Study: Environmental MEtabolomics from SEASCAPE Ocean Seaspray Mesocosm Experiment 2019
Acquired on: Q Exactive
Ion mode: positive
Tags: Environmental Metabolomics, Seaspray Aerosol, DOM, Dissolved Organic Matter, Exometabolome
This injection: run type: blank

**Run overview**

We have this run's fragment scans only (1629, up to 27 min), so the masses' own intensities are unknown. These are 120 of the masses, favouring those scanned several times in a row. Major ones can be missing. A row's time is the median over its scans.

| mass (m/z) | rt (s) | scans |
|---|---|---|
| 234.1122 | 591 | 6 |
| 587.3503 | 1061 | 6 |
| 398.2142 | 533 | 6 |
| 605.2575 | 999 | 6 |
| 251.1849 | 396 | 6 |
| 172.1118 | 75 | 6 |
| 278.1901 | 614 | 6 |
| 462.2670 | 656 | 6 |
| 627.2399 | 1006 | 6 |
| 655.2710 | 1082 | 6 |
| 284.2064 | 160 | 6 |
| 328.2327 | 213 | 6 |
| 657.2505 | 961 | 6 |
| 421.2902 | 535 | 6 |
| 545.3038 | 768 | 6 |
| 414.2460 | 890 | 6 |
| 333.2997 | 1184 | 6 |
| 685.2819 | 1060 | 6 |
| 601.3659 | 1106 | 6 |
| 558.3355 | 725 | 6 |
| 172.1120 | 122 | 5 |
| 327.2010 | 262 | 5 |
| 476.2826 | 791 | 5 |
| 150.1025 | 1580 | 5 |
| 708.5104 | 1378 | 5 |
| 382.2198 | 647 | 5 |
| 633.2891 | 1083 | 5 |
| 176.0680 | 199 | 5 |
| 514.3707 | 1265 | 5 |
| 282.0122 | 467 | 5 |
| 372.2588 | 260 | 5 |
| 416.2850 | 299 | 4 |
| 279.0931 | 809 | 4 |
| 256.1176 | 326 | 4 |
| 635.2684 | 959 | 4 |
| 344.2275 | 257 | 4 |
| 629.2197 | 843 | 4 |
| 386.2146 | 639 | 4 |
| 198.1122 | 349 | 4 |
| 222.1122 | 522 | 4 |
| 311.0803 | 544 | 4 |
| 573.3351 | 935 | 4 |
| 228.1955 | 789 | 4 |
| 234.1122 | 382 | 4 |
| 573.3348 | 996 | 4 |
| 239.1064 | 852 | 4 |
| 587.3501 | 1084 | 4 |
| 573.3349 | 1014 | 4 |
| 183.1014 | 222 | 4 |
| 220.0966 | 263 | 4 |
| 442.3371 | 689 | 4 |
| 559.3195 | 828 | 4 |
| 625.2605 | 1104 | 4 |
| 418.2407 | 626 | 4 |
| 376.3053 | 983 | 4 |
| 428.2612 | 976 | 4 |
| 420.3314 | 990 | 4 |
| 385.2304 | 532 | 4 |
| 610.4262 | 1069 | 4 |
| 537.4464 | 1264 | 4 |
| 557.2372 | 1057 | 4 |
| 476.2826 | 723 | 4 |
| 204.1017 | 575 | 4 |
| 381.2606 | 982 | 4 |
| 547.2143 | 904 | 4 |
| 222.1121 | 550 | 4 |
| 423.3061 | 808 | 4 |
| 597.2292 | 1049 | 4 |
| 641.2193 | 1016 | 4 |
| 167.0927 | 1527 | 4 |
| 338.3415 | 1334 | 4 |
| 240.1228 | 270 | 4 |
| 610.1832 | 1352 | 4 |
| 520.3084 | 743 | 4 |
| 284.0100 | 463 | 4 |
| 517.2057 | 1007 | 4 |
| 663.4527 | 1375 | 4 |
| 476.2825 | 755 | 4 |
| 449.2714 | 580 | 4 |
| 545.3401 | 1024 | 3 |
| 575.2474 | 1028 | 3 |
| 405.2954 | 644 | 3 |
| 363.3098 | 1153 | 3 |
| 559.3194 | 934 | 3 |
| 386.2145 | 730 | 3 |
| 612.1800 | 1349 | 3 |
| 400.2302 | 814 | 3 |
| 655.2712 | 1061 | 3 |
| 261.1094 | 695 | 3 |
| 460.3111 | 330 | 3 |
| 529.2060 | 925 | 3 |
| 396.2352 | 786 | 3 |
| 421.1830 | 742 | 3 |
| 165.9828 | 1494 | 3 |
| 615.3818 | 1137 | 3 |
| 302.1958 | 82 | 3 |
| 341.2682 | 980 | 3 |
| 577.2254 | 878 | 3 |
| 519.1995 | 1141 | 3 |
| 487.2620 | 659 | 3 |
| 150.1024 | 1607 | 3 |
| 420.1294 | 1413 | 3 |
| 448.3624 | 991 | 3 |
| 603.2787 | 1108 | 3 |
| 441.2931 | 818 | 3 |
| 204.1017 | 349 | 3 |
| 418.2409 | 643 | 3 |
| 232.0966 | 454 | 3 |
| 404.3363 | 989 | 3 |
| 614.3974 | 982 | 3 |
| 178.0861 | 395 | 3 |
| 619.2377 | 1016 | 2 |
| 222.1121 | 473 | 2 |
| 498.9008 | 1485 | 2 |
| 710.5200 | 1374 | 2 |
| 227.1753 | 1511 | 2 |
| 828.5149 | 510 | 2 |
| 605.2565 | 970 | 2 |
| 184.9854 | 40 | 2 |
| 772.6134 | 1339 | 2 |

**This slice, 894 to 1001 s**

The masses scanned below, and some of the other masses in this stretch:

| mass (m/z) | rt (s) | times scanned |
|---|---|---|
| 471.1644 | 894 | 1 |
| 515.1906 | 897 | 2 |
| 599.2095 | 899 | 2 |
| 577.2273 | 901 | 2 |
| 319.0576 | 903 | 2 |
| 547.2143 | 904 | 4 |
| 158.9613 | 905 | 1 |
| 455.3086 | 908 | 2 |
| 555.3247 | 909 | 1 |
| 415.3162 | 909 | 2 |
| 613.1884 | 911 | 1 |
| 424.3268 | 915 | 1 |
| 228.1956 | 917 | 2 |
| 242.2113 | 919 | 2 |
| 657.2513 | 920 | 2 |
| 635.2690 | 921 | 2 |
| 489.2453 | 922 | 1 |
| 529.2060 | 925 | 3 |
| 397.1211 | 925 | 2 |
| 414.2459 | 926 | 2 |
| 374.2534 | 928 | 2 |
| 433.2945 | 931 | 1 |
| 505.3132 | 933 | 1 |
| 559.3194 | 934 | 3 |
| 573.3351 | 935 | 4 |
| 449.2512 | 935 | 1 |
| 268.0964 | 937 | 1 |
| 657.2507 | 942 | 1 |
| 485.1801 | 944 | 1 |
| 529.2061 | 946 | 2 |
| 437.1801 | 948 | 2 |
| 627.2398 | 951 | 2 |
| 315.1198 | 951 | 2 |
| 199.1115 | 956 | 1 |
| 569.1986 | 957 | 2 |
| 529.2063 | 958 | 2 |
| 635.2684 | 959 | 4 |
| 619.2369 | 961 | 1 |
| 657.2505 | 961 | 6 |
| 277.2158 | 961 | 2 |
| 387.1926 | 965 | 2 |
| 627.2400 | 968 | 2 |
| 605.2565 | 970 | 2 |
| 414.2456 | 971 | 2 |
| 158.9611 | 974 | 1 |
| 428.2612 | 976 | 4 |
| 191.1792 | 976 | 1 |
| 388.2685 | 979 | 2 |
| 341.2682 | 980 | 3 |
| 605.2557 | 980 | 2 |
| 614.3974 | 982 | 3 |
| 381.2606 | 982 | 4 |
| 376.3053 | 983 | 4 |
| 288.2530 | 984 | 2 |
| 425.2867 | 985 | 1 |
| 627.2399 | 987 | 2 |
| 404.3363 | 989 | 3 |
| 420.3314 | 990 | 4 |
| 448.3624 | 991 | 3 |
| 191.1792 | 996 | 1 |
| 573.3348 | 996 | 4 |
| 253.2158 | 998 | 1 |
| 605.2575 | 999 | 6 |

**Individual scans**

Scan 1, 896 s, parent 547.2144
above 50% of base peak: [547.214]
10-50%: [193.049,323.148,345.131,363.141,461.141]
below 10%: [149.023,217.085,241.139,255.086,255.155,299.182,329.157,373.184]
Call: C26H36NaO11+; most likely C26H36O11 as [M+Na]+. No structure assigned.
Peaks: 547.214: precursor | 461.141: C21H26NaO10+ (loss of C5H10O) | 363.141: C17H24NaO7+ (loss of C9H12O4) | 345.131: C17H22NaO6+ | 329.157: C14H26NaO7+ | 323.148: C17H23O6+ | 299.182: C14H28NaO5+ | 255.086: C12H15O6+ | 217.085: C13H13O3+ | 193.049: C10H9O4+ | 149.023: C8H5O3+

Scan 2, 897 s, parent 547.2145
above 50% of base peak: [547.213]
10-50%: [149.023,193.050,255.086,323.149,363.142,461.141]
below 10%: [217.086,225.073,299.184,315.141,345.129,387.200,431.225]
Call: C26H36NaO11+; most likely C26H36O11 as [M+Na]+. No structure assigned.
Peaks: 547.213: precursor | 461.141: C21H26NaO10+ (loss of C5H10O) | 345.129: C17H22NaO6+ | 323.149: C17H23O6+ | 315.141: C13H24NaO7+ | 255.086: C12H15O6+ | 225.073: C9H14NaO5+ | 217.086: C13H13O3+ | 193.050: C10H9O4+ | 149.023: C8H5O3+

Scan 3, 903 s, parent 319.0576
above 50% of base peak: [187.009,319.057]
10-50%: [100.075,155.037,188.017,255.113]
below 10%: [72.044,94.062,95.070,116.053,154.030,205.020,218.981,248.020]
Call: C10H20N2NaO2S3+; most likely C10H20N2O2S3 as [M+Na]+. No structure assigned.
Peaks: 319.057: precursor | 255.113: C10H20N2NaO2S+ (loss of S2) | 188.017: C5H11NNaOS2+ (loss of C5H9NOS) | 154.030: C5H9NNaOS+ (loss of C5H11NOS2) | 100.075: C5H10NO+ | 72.044: C3H6NO+
Ranked candidates for C10H20N2O2S3 [M+Na]+: CCN(CC)C(=O)SSSC(=O)N(CC)CC (in silico): 0.20 | other: 0.80

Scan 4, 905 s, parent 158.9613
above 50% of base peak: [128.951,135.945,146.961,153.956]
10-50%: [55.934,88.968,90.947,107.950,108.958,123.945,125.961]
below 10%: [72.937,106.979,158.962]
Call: Likely salt cluster ion.

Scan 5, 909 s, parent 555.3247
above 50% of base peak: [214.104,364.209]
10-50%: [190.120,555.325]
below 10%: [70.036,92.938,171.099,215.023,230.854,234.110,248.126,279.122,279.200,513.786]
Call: C26H48N2NaO9+; most likely C26H48N2O9 as [M+Na]+. No structure assigned.
Peaks: 555.325: precursor | 364.209: C18H31NNaO5+ (loss of C8H17NO4) | 234.110: C11H17NNaO3+ | 214.104: C8H17NNaO4+ | 190.120: C10H17NNaO+ | 171.099: C7H16NaO3+

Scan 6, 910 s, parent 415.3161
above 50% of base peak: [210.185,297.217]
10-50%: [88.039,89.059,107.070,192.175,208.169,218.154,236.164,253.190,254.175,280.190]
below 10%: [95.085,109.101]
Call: Small ions: 109.101 C8H13+, 107.070 C4H11O3+, 95.085 C7H11+, 89.059 C4H9O2+, 88.039 C3H6NO2+. Candidate ion formulas, none certain: C22H43N2O5+, score 0.46.

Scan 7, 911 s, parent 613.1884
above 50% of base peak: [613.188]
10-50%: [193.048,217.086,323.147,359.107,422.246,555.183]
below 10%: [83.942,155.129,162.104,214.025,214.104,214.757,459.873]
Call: Composition C29H34NaO13+; not identified further. A better scan would help confirm this.

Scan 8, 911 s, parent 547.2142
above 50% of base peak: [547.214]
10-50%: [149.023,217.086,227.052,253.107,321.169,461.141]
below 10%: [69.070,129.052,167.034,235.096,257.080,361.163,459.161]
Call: C26H36NaO11+; most likely C26H36O11 as [M+Na]+. No structure assigned.
Peaks: 547.214: precursor | 461.141: C21H26NaO10+ (loss of C5H10O) | 459.161: C22H28NaO9+ (loss of C4H8O2) | 361.163: C18H26NaO6+ (loss of C8H10O5) | 321.169: C18H25O5+ | 257.080: C15H13O4+ | 253.107: C13H17O5+ | 235.096: C13H15O4+ | 227.052: C8H12NaO6+ | 217.086: C13H13O3+ | 167.034: C8H7O4+ | 149.023: C8H5O3+ | 129.052: C4H10NaO3+ | 69.070: C5H9+

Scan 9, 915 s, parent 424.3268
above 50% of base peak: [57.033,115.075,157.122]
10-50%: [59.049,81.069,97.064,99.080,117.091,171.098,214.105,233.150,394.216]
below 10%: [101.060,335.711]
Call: [M+NH4]+ of C21H42O7; best candidate, uncertain: C=CCOCC(C)OCC(C)OCC(C)OCC(C)OCC(C)OCC(C)O.
Peaks: 157.122: C9H17O2+ | 117.091: C6H13O2+ | 115.075: C6H11O2+ | 101.060: C5H9O2+ | 99.080: C6H11O+ | 97.064: C6H9O+ | 81.069: C6H9+ | 59.049: C3H7O+ | 57.033: C3H5O+
Ranked candidates for C21H42O7 [M+NH4]+: C=CCOCC(C)OCC(C)OCC(C)OCC(C)OCC(C)OCC(C)O: 0.60 | C=CCOC(C)COC(C)COC(C)COC(C)COC(C)COC(C)CO (in silico): 0.03 | other: 0.37

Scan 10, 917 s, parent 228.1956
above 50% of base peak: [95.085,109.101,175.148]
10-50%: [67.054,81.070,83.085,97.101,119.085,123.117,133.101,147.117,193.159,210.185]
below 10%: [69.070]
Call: Composition C13H26NO2+; not identified further.
Peaks: 210.185: C13H24NO+ (loss of H2O) | 193.159: C13H21O+ (loss of H2O + NH3) | 175.148: C13H19+ (loss of 2 H2O + NH3) | 147.117: C11H15+ | 133.101: C10H13+ | 123.117: C9H15+ (loss of C4H11NO2) | 119.085: C9H11+ | 109.101: C8H13+ (loss of C5H13NO2) | 97.101: C7H13+ (loss of C6H13NO2) | 95.085: C7H11+ (loss of C6H15NO2) | 83.085: C6H11+ (loss of C7H15NO2) | 81.070: C6H9+ (loss of C7H17NO2) | 69.070: C5H9+ (loss of C8H17NO2) | 67.054: C5H7+ (loss of C8H19NO2)

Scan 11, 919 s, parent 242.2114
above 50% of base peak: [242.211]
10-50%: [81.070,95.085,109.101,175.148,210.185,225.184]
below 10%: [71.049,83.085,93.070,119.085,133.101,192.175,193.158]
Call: Composition C14H28NO2+; not identified further.
Peaks: 242.211: precursor | 225.184: C14H25O2+ (loss of NH3) | 210.185: C13H24NO+ (loss of CH4O) | 193.158: C13H21O+ | 192.175: C13H22N+ | 175.148: C13H19+ | 133.101: C10H13+ | 119.085: C9H11+ | 109.101: C8H13+ (loss of C6H15NO2) | 95.085: C7H11+ (loss of C7H17NO2) | 93.070: C7H9+ | 83.085: C6H11+ (loss of C8H17NO2) | 81.070: C6H9+ (loss of C8H19NO2) | 71.049: C4H7O+ (loss of C10H21NO)

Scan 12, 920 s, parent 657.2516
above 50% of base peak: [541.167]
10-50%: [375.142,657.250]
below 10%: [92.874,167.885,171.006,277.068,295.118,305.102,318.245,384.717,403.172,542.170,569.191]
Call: C32H42NaO13+; most likely C32H42O13 as [M+Na]+. No structure assigned.
Peaks: 657.250: precursor | 541.167: C26H30NaO11+ (loss of C6H12O2) | 403.172: C20H28NaO7+ | 375.142: C18H24NaO7+ | 305.102: C16H17O6+ | 277.068: C12H14NaO6+

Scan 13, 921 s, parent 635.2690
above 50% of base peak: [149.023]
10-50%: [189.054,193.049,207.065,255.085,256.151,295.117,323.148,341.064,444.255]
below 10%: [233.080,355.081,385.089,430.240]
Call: Elutes with scan 12, and together they fit one molecule, C32H42O13, as [M+Na]+ there and [M+H]+ here. That would make the ion C32H43O13+.
Peaks: 355.081: C19H15O7+ | 341.064: C18H13O7+ | 323.148: C17H23O6+ | 295.117: C15H19O6+ | 255.085: C12H15O6+ | 233.080: C13H13O4+ | 207.065: C11H11O4+ | 193.049: C10H9O4+ | 189.054: C11H9O3+ | 149.023: C8H5O3+

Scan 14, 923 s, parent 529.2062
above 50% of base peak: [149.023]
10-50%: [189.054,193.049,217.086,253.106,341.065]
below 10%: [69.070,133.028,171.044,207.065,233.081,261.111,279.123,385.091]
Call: Tentative composition C28H33O10+.
Peaks: 385.091: C20H17O8+ (loss of C8H16O2) | 341.065: C18H13O7+ (loss of C10H20O3) | 279.123: C15H19O5+ | 261.111: C15H17O4+ | 253.106: C13H17O5+ | 233.081: C13H13O4+ | 217.086: C13H13O3+ | 207.065: C11H11O4+ | 193.049: C10H9O4+ | 189.054: C11H9O3+ | 171.044: C11H7O2+ | 149.023: C8H5O3+ | 133.028: C8H5O2+

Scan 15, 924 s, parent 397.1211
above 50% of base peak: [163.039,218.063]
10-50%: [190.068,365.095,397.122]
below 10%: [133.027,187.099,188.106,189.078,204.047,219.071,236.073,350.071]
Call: C21H21N2O4S+; most likely C21H20N2O4S as [M+H]+. No structure assigned.
Peaks: 397.122: precursor | 365.095: C20H17N2O3S+ (loss of CH4O) | 236.073: C12H14NO2S+ (loss of C9H7NO2) | 218.063: C12H12NOS+ (loss of C9H9NO3) | 190.068: C11H12NS+ | 163.039: C9H7O3+

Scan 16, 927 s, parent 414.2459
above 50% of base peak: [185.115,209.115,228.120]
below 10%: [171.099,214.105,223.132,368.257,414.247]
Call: Candidate ion formulas, none certain: C19H37NNaO7+, score 0.51. Top candidate: [M+Na]+ of C19H37NO7. Assuming C19H37NNaO7+: fragment formulas: 228.120 C9H19NNaO4+, 209.115 C10H18NaO3+, 185.115 C8H18NaO3+.

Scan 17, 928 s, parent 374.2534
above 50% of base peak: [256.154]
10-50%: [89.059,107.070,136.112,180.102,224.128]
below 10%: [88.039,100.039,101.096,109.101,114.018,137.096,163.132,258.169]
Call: C19H36NO6+; most likely C19H35NO6 as [M+H]+. No structure assigned.
Peaks: 258.169: C13H24NO4+ (loss of C6H12O2) | 256.154: C13H22NO4+ (loss of C6H14O2) | 180.102: C10H14NO2+ | 163.132: C8H19O3+ | 137.096: C9H13O+ | 136.112: C9H14N+ | 114.018: C4H4NO3+ | 107.070: C4H11O3+ | 101.096: C6H13O+ | 100.039: C4H6NO2+ | 89.059: C4H9O2+ | 88.039: C3H6NO2+

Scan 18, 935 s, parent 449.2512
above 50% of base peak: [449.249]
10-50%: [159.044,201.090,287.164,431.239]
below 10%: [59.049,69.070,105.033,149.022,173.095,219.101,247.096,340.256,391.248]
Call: Small ions: 69.070 C5H9+, 59.049 C3H7O+.

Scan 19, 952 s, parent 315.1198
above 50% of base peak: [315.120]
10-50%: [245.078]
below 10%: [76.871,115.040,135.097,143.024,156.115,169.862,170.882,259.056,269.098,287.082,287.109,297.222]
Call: Composition C16H20NaO5+; not identified further. A better scan would help confirm this.

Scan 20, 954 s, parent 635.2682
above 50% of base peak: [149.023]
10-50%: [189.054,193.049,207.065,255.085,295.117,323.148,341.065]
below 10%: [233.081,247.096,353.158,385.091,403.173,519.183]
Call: C32H43O13+; most likely C32H42O13 as [M+H]+. No structure assigned. This ion alone may not settle the call.
Peaks: 385.091: C20H17O8+ | 353.158: C18H25O7+ | 341.065: C18H13O7+ | 323.148: C17H23O6+ | 295.117: C15H19O6+ | 247.096: C14H15O4+ | 233.081: C13H13O4+ | 207.065: C11H11O4+ | 193.049: C10H9O4+ | 189.054: C11H9O3+ | 149.023: C8H5O3+

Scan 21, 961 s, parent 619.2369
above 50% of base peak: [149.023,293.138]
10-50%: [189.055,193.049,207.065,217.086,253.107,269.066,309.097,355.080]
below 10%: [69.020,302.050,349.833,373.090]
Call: Tentative composition C31H39O13+.
Peaks: 373.090: C19H17O8+ | 355.080: C19H15O7+ | 309.097: C15H17O7+ | 293.138: C16H21O5+ | 269.066: C12H13O7+ | 253.107: C13H17O5+ | 217.086: C13H13O3+ | 207.065: C11H11O4+ | 193.049: C10H9O4+ | 189.055: C11H9O3+ | 149.023: C8H5O3+

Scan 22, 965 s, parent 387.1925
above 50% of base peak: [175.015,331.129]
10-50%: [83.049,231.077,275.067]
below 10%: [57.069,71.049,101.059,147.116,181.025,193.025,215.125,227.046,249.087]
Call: Tentative composition C21H27N2O5+.
Peaks: 331.129: C17H19N2O5+ (loss of C4H8) | 275.067: C13H11N2O5+ (loss of C8H16) | 231.077: C12H11N2O3+ (loss of C9H16O2) | 227.046: C12H7N2O3+ (loss of C9H20O2) | 101.059: C5H9O2+ | 83.049: C5H7O+ | 71.049: C4H7O+

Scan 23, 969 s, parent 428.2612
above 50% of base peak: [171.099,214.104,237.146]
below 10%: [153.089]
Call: C20H39NNaO7+; most likely C20H39NO7 as [M+Na]+. No structure assigned.
Peaks: 237.146: C12H22NaO3+ (loss of C8H17NO4) | 214.104: C8H17NNaO4+ | 171.099: C7H16NaO3+

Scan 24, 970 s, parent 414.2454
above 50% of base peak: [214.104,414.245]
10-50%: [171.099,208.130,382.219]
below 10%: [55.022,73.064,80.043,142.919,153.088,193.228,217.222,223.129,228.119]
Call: Precursor loses CH4O to 382.219. Candidate ion formulas, none certain: C19H37NNaO7+, score 0.68. Top candidate: [M+Na]+ of C19H37NO7. Assuming C19H37NNaO7+: assigned ions: 382.219 C18H33NNaO6+, 223.129 C11H20NaO3+, 214.104 C8H17NNaO4+, 208.130 C10H19NNaO2+, 171.099 C7H16NaO3+, 153.088 C7H14NaO2+.

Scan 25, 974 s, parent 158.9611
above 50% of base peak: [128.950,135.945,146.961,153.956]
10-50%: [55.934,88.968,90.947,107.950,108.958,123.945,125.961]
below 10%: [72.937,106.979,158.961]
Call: Likely inorganic or metal-containing ion.

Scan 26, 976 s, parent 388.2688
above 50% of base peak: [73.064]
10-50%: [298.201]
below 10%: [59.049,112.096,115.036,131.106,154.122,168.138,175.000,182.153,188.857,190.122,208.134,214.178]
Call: Tentative composition C20H38NO6+.
Peaks: 298.201: C16H28NO4+ (loss of C4H10O2) | 182.153: C11H20NO+ | 168.138: C10H18NO+ | 154.122: C9H16NO+ | 131.106: C7H15O2+ | 73.064: C4H9O+

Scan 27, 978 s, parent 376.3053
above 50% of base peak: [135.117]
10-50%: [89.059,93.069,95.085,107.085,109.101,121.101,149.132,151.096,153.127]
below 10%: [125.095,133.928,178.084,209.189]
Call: C20H42NO5+; most likely C20H38O5 as [M+NH4]+. No structure assigned.
Peaks: 153.127: C10H17O+ | 151.096: C6H15O4+ | 149.132: C11H17+ | 135.117: C10H15+ | 125.095: C8H13O+ | 121.101: C9H13+ | 109.101: C8H13+ | 107.085: C8H11+ | 95.085: C7H11+ | 93.069: C7H9+

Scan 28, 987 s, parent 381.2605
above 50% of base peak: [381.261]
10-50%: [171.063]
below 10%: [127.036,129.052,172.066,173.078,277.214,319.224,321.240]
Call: Appears at about the same time as scan 27, and the two masses fit one molecule, C20H38O5, as [M+NH4]+ there and [M+Na]+ here. So this ion is probably C20H38NaO5+.
Peaks: 381.261: precursor | 173.078: C6H14NaO4+ | 171.063: C6H12NaO4+ | 129.052: C4H10NaO3+ | 127.036: C4H8NaO3+

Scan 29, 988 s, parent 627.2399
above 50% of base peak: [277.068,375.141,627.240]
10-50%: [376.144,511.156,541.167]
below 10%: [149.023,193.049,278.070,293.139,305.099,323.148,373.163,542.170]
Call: C31H40NaO12+; most likely C31H40O12 as [M+Na]+. No structure assigned.
Peaks: 627.240: precursor | 511.156: C25H28NaO10+ (loss of C6H12O2) | 375.141: C18H24NaO7+ | 277.068: C12H14NaO6+ | 149.023: C8H5O3+

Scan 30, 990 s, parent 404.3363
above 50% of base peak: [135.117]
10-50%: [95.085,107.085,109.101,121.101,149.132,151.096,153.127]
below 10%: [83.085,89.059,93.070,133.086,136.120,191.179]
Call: Tentative composition C22H46NO5+. A better scan would help confirm this.
Peaks: 191.179: C14H23+ | 153.127: C10H17O+ | 151.096: C6H15O4+ | 149.132: C11H17+ | 135.117: C10H15+ | 121.101: C9H13+ | 109.101: C8H13+ | 107.085: C8H11+ | 95.085: C7H11+ | 93.070: C7H9+ | 83.085: C6H11+

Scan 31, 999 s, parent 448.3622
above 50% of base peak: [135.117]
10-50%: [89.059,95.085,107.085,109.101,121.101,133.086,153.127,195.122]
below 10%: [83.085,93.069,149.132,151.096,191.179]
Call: C24H50NO6+; most likely C24H46O6 as [M+NH4]+. No structure assigned.
Peaks: 195.122: C8H19O5+ | 191.179: C14H23+ | 153.127: C10H17O+ | 151.096: C6H15O4+ | 149.132: C11H17+ | 135.117: C10H15+ | 121.101: C9H13+ | 109.101: C8H13+ | 107.085: C8H11+ | 95.085: C7H11+ | 93.069: C7H9+ | 83.085: C6H11+

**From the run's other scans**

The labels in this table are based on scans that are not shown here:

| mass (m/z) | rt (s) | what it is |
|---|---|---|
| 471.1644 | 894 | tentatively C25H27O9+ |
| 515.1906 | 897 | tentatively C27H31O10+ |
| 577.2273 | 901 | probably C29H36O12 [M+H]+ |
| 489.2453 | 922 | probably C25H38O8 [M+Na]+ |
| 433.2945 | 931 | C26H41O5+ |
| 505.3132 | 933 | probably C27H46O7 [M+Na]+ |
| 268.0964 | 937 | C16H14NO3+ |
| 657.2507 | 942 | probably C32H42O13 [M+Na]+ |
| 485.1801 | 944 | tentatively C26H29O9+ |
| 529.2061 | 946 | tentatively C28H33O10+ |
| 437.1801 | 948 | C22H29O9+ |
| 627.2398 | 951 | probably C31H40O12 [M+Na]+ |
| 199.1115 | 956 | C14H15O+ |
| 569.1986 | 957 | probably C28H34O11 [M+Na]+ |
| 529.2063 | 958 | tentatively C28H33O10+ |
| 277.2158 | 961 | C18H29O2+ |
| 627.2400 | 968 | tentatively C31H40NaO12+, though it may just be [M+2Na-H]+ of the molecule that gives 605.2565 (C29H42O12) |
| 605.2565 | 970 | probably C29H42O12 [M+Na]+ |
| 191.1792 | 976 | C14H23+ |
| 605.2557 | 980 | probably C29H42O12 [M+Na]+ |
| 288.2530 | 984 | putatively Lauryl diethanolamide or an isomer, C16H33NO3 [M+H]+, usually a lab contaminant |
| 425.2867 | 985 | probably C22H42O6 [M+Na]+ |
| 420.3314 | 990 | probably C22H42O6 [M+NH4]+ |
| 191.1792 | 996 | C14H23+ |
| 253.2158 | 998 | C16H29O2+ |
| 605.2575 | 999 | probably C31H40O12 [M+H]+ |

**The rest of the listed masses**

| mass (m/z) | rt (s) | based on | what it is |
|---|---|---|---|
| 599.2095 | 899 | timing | probably [M+Na]+ of the molecule that gives 577.2273 (C29H36O12) |
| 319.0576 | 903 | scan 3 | probably C10H20N2O2S3 [M+Na]+ |
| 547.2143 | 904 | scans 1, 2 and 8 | probably C26H36O11 [M+Na]+ |
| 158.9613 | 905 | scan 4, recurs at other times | probably a salt cluster ion (perhaps background, or a peak's tail) |
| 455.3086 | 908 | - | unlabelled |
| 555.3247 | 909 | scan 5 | probably C26H48N2O9 [M+Na]+ |
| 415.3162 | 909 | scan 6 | unlabelled |
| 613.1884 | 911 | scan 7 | probably C29H34NaO13+ |
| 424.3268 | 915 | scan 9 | tentatively C=CCOCC(C)OCC(C)OCC(C)OCC(C)OCC(C)OCC(C)O, C21H42O7 [M+NH4]+, usually a lab contaminant |
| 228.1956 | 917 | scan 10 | C13H26NO2+ |
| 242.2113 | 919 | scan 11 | C14H28NO2+ |
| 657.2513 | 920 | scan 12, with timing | probably [M+Na]+ of the molecule that gives 635.2690 (C32H42O13) |
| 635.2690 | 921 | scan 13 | probably C32H42O13 [M+H]+ |
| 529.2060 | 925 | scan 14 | tentatively C28H33O10+ |
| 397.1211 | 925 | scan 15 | probably C21H20N2O4S [M+H]+ |
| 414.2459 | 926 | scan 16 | unlabelled |
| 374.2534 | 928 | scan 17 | probably C19H35NO6 [M+H]+ |
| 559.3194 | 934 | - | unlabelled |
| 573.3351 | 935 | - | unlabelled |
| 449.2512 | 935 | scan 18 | unlabelled |
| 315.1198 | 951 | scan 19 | probably C16H20NaO5+ |
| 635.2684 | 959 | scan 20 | probably C32H42O13 [M+H]+ |
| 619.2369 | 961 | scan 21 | tentatively C31H39O13+ |
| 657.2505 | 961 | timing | probably [M+Na]+ of the molecule that gives 635.2684 (C32H42O13) |
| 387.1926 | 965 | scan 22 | tentatively C21H27N2O5+ |
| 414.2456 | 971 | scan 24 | unlabelled |
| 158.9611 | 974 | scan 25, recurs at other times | probably an inorganic or metal-containing ion (perhaps background, or a peak's tail) |
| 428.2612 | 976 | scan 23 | probably C20H39NO7 [M+Na]+ |
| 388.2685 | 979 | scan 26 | tentatively C20H38NO6+ |
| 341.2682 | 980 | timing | probably [M+H-H2O]+ of the molecule that gives 376.3053 (C20H38O5) |
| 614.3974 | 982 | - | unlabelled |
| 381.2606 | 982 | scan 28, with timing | probably [M+Na]+ of the molecule that gives 376.3053 (C20H38O5) |
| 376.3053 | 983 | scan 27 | probably C20H38O5 [M+NH4]+ |
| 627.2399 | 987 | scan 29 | probably C31H40O12 [M+Na]+ |
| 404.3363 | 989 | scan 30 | tentatively C22H46NO5+ |
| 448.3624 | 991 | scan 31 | probably C24H46O6 [M+NH4]+ |
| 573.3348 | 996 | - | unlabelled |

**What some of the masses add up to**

- At 901 s, 2 masses probably come from one molecule, C29H36O12: 577.2273 [M+H]+ and 599.2095 [M+Na]+.
- At 921 s, 2 masses probably come from one molecule, C32H42O13: 635.2690 [M+H]+ and 657.2513 [M+Na]+.
- At 959 s, 2 masses probably come from one molecule, C32H42O13: 635.2684 [M+H]+ and 657.2505 [M+Na]+.
- At 983 s, 3 masses probably come from one molecule, C20H38O5: 376.3053 [M+NH4]+, 381.2606 [M+Na]+ and 341.2682 [M+H-H2O]+.